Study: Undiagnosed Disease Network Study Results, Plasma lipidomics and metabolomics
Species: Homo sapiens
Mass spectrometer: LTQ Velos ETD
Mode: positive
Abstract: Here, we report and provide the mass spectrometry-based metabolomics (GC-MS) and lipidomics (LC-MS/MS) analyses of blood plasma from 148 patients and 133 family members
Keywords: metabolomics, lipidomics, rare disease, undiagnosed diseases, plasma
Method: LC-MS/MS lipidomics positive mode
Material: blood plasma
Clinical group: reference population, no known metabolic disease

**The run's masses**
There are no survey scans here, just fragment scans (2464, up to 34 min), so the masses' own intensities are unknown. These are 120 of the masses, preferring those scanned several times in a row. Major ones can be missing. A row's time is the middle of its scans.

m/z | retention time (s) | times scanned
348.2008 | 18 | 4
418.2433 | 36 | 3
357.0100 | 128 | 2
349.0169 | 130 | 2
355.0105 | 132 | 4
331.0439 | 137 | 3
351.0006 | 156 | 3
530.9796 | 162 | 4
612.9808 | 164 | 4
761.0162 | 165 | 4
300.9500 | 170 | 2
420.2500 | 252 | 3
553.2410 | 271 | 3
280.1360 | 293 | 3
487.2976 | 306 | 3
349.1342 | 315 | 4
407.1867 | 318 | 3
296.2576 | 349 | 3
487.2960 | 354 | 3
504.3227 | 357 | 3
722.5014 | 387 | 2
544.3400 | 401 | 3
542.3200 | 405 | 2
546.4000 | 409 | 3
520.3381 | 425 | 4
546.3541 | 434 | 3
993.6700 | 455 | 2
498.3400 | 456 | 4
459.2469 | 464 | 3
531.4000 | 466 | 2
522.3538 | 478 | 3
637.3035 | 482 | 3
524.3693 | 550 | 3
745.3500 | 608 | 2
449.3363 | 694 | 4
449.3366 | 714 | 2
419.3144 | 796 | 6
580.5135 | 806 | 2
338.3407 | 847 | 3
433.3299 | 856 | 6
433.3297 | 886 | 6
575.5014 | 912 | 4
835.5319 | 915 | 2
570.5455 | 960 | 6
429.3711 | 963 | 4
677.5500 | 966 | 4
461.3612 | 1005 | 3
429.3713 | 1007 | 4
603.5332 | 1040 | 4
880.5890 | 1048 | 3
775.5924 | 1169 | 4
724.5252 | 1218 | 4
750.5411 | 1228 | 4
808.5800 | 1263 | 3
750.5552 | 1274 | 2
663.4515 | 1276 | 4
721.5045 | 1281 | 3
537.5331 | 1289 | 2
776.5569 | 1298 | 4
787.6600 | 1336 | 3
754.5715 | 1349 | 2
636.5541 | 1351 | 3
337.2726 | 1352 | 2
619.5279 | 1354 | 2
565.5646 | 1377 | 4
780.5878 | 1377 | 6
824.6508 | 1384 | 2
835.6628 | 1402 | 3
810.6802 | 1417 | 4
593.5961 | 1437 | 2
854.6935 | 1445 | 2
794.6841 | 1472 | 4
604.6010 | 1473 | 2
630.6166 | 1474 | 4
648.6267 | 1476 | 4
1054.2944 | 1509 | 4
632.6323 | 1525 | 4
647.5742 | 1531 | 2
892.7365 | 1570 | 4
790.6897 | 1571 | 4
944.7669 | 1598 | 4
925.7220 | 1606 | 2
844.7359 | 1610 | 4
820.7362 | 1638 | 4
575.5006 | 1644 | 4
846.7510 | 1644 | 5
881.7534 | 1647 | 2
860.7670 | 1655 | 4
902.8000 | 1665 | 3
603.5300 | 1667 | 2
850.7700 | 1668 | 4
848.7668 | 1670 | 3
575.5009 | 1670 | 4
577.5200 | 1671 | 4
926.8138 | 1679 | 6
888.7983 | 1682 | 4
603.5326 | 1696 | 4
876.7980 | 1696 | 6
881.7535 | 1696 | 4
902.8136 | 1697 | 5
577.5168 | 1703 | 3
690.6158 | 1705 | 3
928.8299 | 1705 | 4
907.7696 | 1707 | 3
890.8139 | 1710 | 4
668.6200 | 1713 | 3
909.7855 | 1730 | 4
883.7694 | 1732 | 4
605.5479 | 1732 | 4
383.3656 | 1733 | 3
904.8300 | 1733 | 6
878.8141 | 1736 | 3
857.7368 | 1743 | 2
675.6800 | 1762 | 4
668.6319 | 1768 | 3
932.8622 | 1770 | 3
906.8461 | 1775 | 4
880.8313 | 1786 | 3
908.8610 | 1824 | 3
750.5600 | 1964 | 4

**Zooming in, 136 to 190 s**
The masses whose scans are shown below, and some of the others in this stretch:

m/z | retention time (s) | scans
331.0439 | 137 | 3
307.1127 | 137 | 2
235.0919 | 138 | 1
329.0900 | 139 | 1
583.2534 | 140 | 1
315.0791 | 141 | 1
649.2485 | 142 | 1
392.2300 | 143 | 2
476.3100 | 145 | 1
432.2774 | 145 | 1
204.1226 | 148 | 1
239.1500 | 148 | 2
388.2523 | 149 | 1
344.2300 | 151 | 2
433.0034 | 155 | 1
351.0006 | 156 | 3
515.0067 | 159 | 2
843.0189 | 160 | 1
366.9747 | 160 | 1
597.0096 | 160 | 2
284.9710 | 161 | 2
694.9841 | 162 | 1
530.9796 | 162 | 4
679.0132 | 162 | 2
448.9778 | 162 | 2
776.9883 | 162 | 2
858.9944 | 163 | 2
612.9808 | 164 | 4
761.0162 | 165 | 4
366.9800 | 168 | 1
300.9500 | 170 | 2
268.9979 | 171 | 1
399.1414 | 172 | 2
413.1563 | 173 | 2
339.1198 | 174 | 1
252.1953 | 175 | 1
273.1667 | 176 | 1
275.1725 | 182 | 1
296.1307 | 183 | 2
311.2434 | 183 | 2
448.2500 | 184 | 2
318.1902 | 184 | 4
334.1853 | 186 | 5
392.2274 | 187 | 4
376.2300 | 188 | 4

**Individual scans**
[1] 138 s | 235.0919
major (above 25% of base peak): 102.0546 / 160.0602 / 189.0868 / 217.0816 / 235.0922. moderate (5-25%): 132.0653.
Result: [M+H]+ of C8H14N2O6, probably Ethylenediaminetriacetic acid, O=C(O)CNCCN(CC(=O)O)CC(=O)O. Confidence 0.70. Likely class: Carboxylic acids and derivatives.
Peaks:
102.0546 C4H8NO2+ from *CCNCC(=O)O
132.0653 C5H10NO3+
160.0602 C6H10NO4+ from *CCN(CC(=O)O)CC(=O)O
189.0868 C7H13N2O4+ loss of CH2O2
217.0816 C8H13N2O5+ loss of H2O
235.0922 C8H15N2O6+ (precursor)
Ranked candidates for C8H14N2O6 [M+H]+:
Ethylenediaminetriacetic acid, O=C(O)CNCCN(CC(=O)O)CC(=O)O, p=0.70
something else, p=0.30

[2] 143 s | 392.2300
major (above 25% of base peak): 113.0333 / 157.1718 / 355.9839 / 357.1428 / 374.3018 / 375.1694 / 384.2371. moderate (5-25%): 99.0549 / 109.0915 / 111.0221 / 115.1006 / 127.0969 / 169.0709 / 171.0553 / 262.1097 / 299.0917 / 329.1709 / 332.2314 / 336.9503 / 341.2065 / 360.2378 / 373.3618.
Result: Low-mass fragments fit 99.0549 C4H7N2O+. No confident formula. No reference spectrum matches.

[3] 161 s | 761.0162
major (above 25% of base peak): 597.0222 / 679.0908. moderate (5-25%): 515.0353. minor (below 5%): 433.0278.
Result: Likely salt cluster ion: C18H27O18Na10+. This scan alone may not settle the call. Confidence 0.84.

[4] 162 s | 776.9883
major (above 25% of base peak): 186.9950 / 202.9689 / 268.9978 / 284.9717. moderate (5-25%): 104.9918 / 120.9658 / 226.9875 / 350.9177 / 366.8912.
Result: Likely salt cluster ion: C16H27O20PNa9+. Confidence 0.59.

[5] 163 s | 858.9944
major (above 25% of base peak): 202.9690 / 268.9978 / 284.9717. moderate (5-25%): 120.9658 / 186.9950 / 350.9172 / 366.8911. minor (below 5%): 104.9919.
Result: Likely salt cluster ion: C20H30O20Na10K+. Confidence 0.86.

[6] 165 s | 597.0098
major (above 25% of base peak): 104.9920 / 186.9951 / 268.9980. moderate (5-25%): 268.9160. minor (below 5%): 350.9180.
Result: Likely salt cluster ion: C14H21O14Na8+. Confidence 0.94.

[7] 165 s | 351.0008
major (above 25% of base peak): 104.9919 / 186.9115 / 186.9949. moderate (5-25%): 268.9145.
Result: Likely salt cluster ion: C8H12O8Na5+. Confidence 0.97.

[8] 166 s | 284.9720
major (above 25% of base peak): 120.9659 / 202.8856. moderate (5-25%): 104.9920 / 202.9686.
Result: Likely inorganic or metal-containing ion. Confidence 0.80.

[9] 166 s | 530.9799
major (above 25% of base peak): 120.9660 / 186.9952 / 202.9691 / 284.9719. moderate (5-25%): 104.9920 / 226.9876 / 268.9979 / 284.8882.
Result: Likely inorganic or metal-containing ion. Confidence 0.80.

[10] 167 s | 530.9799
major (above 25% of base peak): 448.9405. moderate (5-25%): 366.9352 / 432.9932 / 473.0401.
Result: Likely inorganic or metal-containing ion. This scan alone may not settle the call. Confidence 0.78.

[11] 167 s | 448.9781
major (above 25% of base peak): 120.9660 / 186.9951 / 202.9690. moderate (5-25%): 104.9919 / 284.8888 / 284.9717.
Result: Likely inorganic or metal-containing ion. Confidence 0.80.

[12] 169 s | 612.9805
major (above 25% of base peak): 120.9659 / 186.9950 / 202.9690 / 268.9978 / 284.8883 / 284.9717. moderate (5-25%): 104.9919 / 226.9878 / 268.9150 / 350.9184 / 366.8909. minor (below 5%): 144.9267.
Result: Likely inorganic or metal-containing ion. Confidence 0.80.

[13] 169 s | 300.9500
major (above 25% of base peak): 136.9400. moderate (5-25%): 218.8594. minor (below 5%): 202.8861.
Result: Likely inorganic or metal-containing ion. Confidence 0.80.

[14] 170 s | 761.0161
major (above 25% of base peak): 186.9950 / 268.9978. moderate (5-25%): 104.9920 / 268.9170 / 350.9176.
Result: Likely salt cluster ion: C18H27O18Na10+. Confidence 0.85.

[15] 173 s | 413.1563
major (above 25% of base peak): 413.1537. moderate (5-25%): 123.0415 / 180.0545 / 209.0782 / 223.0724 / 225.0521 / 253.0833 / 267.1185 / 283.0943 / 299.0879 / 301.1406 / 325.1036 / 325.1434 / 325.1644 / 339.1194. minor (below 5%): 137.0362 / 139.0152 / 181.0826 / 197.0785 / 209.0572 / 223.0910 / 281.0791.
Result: Ranked ion formulas (unconfirmed): C21H26NaO7+, score 0.09. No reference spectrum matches.

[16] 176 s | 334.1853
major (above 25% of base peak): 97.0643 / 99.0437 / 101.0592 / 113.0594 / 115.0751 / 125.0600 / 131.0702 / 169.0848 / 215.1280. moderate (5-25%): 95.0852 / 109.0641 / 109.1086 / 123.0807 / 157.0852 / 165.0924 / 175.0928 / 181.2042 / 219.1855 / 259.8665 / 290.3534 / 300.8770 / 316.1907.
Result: C15H28NO7+; most likely C15H24O7 as [M+NH4]+. No structure assigned. This scan alone may not settle the call. Confidence 0.75.
Peaks:
95.0852 C7H11+
97.0643 C6H9O+
99.0437 C5H7O2+
101.0592 C5H9O2+
109.0641 C7H9O+
113.0594 C6H9O2+
115.0751 C6H11O2+
123.0807 C8H11O+
125.0600 C7H9O2+
131.0702 C6H11O3+
157.0852 C8H13O3+
169.0848 C9H13O3+
215.1280 C11H19O4+

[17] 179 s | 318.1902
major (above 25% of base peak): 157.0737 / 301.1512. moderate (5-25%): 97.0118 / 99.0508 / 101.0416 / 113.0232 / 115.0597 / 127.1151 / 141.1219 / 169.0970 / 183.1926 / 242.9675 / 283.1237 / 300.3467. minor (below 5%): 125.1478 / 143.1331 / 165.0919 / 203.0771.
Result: Ion formula C15H28NO6+; adduct and structure open. This scan alone may not settle the call.

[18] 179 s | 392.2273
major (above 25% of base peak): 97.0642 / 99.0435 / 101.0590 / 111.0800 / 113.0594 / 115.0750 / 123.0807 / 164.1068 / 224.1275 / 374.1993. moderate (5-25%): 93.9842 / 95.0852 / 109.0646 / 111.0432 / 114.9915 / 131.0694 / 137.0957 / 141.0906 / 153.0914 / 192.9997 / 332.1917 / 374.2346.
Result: Tentative composition C18H34NO8+. Confidence 0.64.
Peaks:
95.0852 C7H11+
97.0642 C6H9O+
99.0435 C5H7O2+
101.0590 C5H9O2+
109.0646 C7H9O+
111.0432 C6H7O2+
111.0800 C7H11O+
113.0594 C6H9O2+
115.0750 C6H11O2+
123.0807 C8H11O+
131.0694 C6H11O3+
137.0957 C9H13O+
141.0906 C8H13O2+
153.0914 C9H13O2+
164.1068 C10H14NO+

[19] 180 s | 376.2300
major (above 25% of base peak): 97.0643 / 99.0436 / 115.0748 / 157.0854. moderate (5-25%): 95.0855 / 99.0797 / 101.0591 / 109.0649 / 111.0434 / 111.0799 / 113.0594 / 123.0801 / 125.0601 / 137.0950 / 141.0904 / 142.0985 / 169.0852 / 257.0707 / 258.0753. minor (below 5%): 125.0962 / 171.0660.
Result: Ranked ion formulas (unconfirmed): C16H35NNaO7+, score 0.77. Top candidate: [M+Na]+ of C16H35NO7. Assuming C16H35NNaO7+: assigned product ions: 169.0852 C9H13O3+, 157.0854 C8H13O3+, 141.0904 C8H13O2+, 137.0950 C9H13O+, 125.0962 C8H13O+, 125.0601 C7H9O2+, 123.0801 C8H11O+, 115.0748 C6H11O2+, 113.0594 C6H9O2+, 111.0799 C7H11O+, 111.0434 C6H7O2+, 109.0649 C7H9O+, 101.0591 C5H9O2+, 99.0797 C6H11O+, 99.0436 C5H7O2+, 97.0643 C6H9O+, 95.0855 C7H11+. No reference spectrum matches.

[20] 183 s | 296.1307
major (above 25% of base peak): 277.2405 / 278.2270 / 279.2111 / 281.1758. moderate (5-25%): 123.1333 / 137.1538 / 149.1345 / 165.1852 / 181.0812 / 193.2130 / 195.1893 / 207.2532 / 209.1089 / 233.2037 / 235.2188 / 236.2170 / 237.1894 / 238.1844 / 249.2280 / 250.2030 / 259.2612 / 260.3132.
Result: Ion formula C15H22NO3S+; adduct and structure open. This scan alone may not settle the call. Much of the strong signal is not assigned to this ion.

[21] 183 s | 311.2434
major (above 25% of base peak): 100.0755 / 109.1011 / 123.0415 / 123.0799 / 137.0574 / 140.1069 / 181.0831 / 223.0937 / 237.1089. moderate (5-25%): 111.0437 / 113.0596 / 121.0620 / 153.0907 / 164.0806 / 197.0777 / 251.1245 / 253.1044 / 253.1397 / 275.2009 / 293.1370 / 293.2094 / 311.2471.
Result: Low-mass fragments fit 140.1069 C8H14NO+, 111.0437 C6H7O2+, 109.1011 C8H13+, 100.0755 C5H10NO+. No confident formula. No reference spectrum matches.

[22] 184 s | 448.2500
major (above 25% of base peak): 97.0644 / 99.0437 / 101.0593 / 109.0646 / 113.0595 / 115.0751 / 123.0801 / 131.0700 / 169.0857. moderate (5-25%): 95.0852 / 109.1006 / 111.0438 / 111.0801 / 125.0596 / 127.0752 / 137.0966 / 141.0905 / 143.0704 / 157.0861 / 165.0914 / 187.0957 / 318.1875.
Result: Tentative composition C21H38NO9+. Confidence 0.59.
Peaks:
95.0852 C7H11+
97.0644 C6H9O+
99.0437 C5H7O2+
101.0593 C5H9O2+
109.0646 C7H9O+
109.1006 C8H13+
111.0438 C6H7O2+
111.0801 C7H11O+
113.0595 C6H9O2+
115.0751 C6H11O2+
123.0801 C8H11O+
125.0596 C7H9O2+
127.0752 C7H11O2+
131.0700 C6H11O3+
137.0966 C9H13O+
141.0905 C8H13O2+
143.0704 C7H11O3+
157.0861 C8H13O3+
165.0914 C10H13O2+
169.0857 C9H13O3+
187.0957 C9H15O4+

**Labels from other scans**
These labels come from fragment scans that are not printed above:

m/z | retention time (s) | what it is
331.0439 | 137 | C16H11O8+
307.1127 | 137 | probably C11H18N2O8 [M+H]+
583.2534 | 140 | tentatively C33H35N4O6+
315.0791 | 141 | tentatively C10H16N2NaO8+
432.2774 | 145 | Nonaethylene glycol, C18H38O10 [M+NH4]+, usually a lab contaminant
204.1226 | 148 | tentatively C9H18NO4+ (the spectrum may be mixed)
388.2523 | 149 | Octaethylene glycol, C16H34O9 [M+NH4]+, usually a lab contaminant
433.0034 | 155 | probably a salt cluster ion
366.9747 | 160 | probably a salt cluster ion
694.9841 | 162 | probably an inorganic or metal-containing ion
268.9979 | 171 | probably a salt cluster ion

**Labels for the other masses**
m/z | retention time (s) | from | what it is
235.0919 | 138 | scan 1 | likely Ethylenediaminetriacetic acid, C8H14N2O6 [M+H]+
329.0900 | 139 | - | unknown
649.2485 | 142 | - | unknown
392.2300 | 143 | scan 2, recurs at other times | unknown (perhaps background, or a peak's tail)
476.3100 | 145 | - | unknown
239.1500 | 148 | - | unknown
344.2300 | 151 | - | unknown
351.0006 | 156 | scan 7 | probably a salt cluster ion
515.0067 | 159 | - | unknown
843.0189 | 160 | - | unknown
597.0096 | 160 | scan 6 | probably a salt cluster ion
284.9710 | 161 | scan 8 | probably an inorganic or metal-containing ion
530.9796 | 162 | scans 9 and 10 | probably an inorganic or metal-containing ion
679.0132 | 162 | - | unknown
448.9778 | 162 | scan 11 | probably an inorganic or metal-containing ion
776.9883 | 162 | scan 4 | probably a salt cluster ion
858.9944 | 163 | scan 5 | probably a salt cluster ion
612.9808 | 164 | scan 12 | probably an inorganic or metal-containing ion
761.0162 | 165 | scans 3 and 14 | probably a salt cluster ion
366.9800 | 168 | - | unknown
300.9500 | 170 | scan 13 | probably an inorganic or metal-containing ion
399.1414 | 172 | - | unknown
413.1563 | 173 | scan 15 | unknown
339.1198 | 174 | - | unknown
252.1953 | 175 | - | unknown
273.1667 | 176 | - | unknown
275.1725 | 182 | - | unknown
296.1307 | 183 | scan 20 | probably C15H22NO3S+ (the spectrum may be mixed)
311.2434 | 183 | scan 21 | unknown
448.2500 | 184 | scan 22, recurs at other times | tentatively C21H38NO9+ (perhaps background, or a peak's tail)
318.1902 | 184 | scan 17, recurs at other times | probably C15H28NO6+ (perhaps background, or a peak's tail)
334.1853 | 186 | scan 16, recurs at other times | probably C15H24O7 [M+NH4]+ (perhaps background, or a peak's tail)
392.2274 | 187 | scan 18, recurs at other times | tentatively C18H34NO8+ (perhaps background, or a peak's tail)
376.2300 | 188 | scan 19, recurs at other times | unknown (perhaps background, or a peak's tail)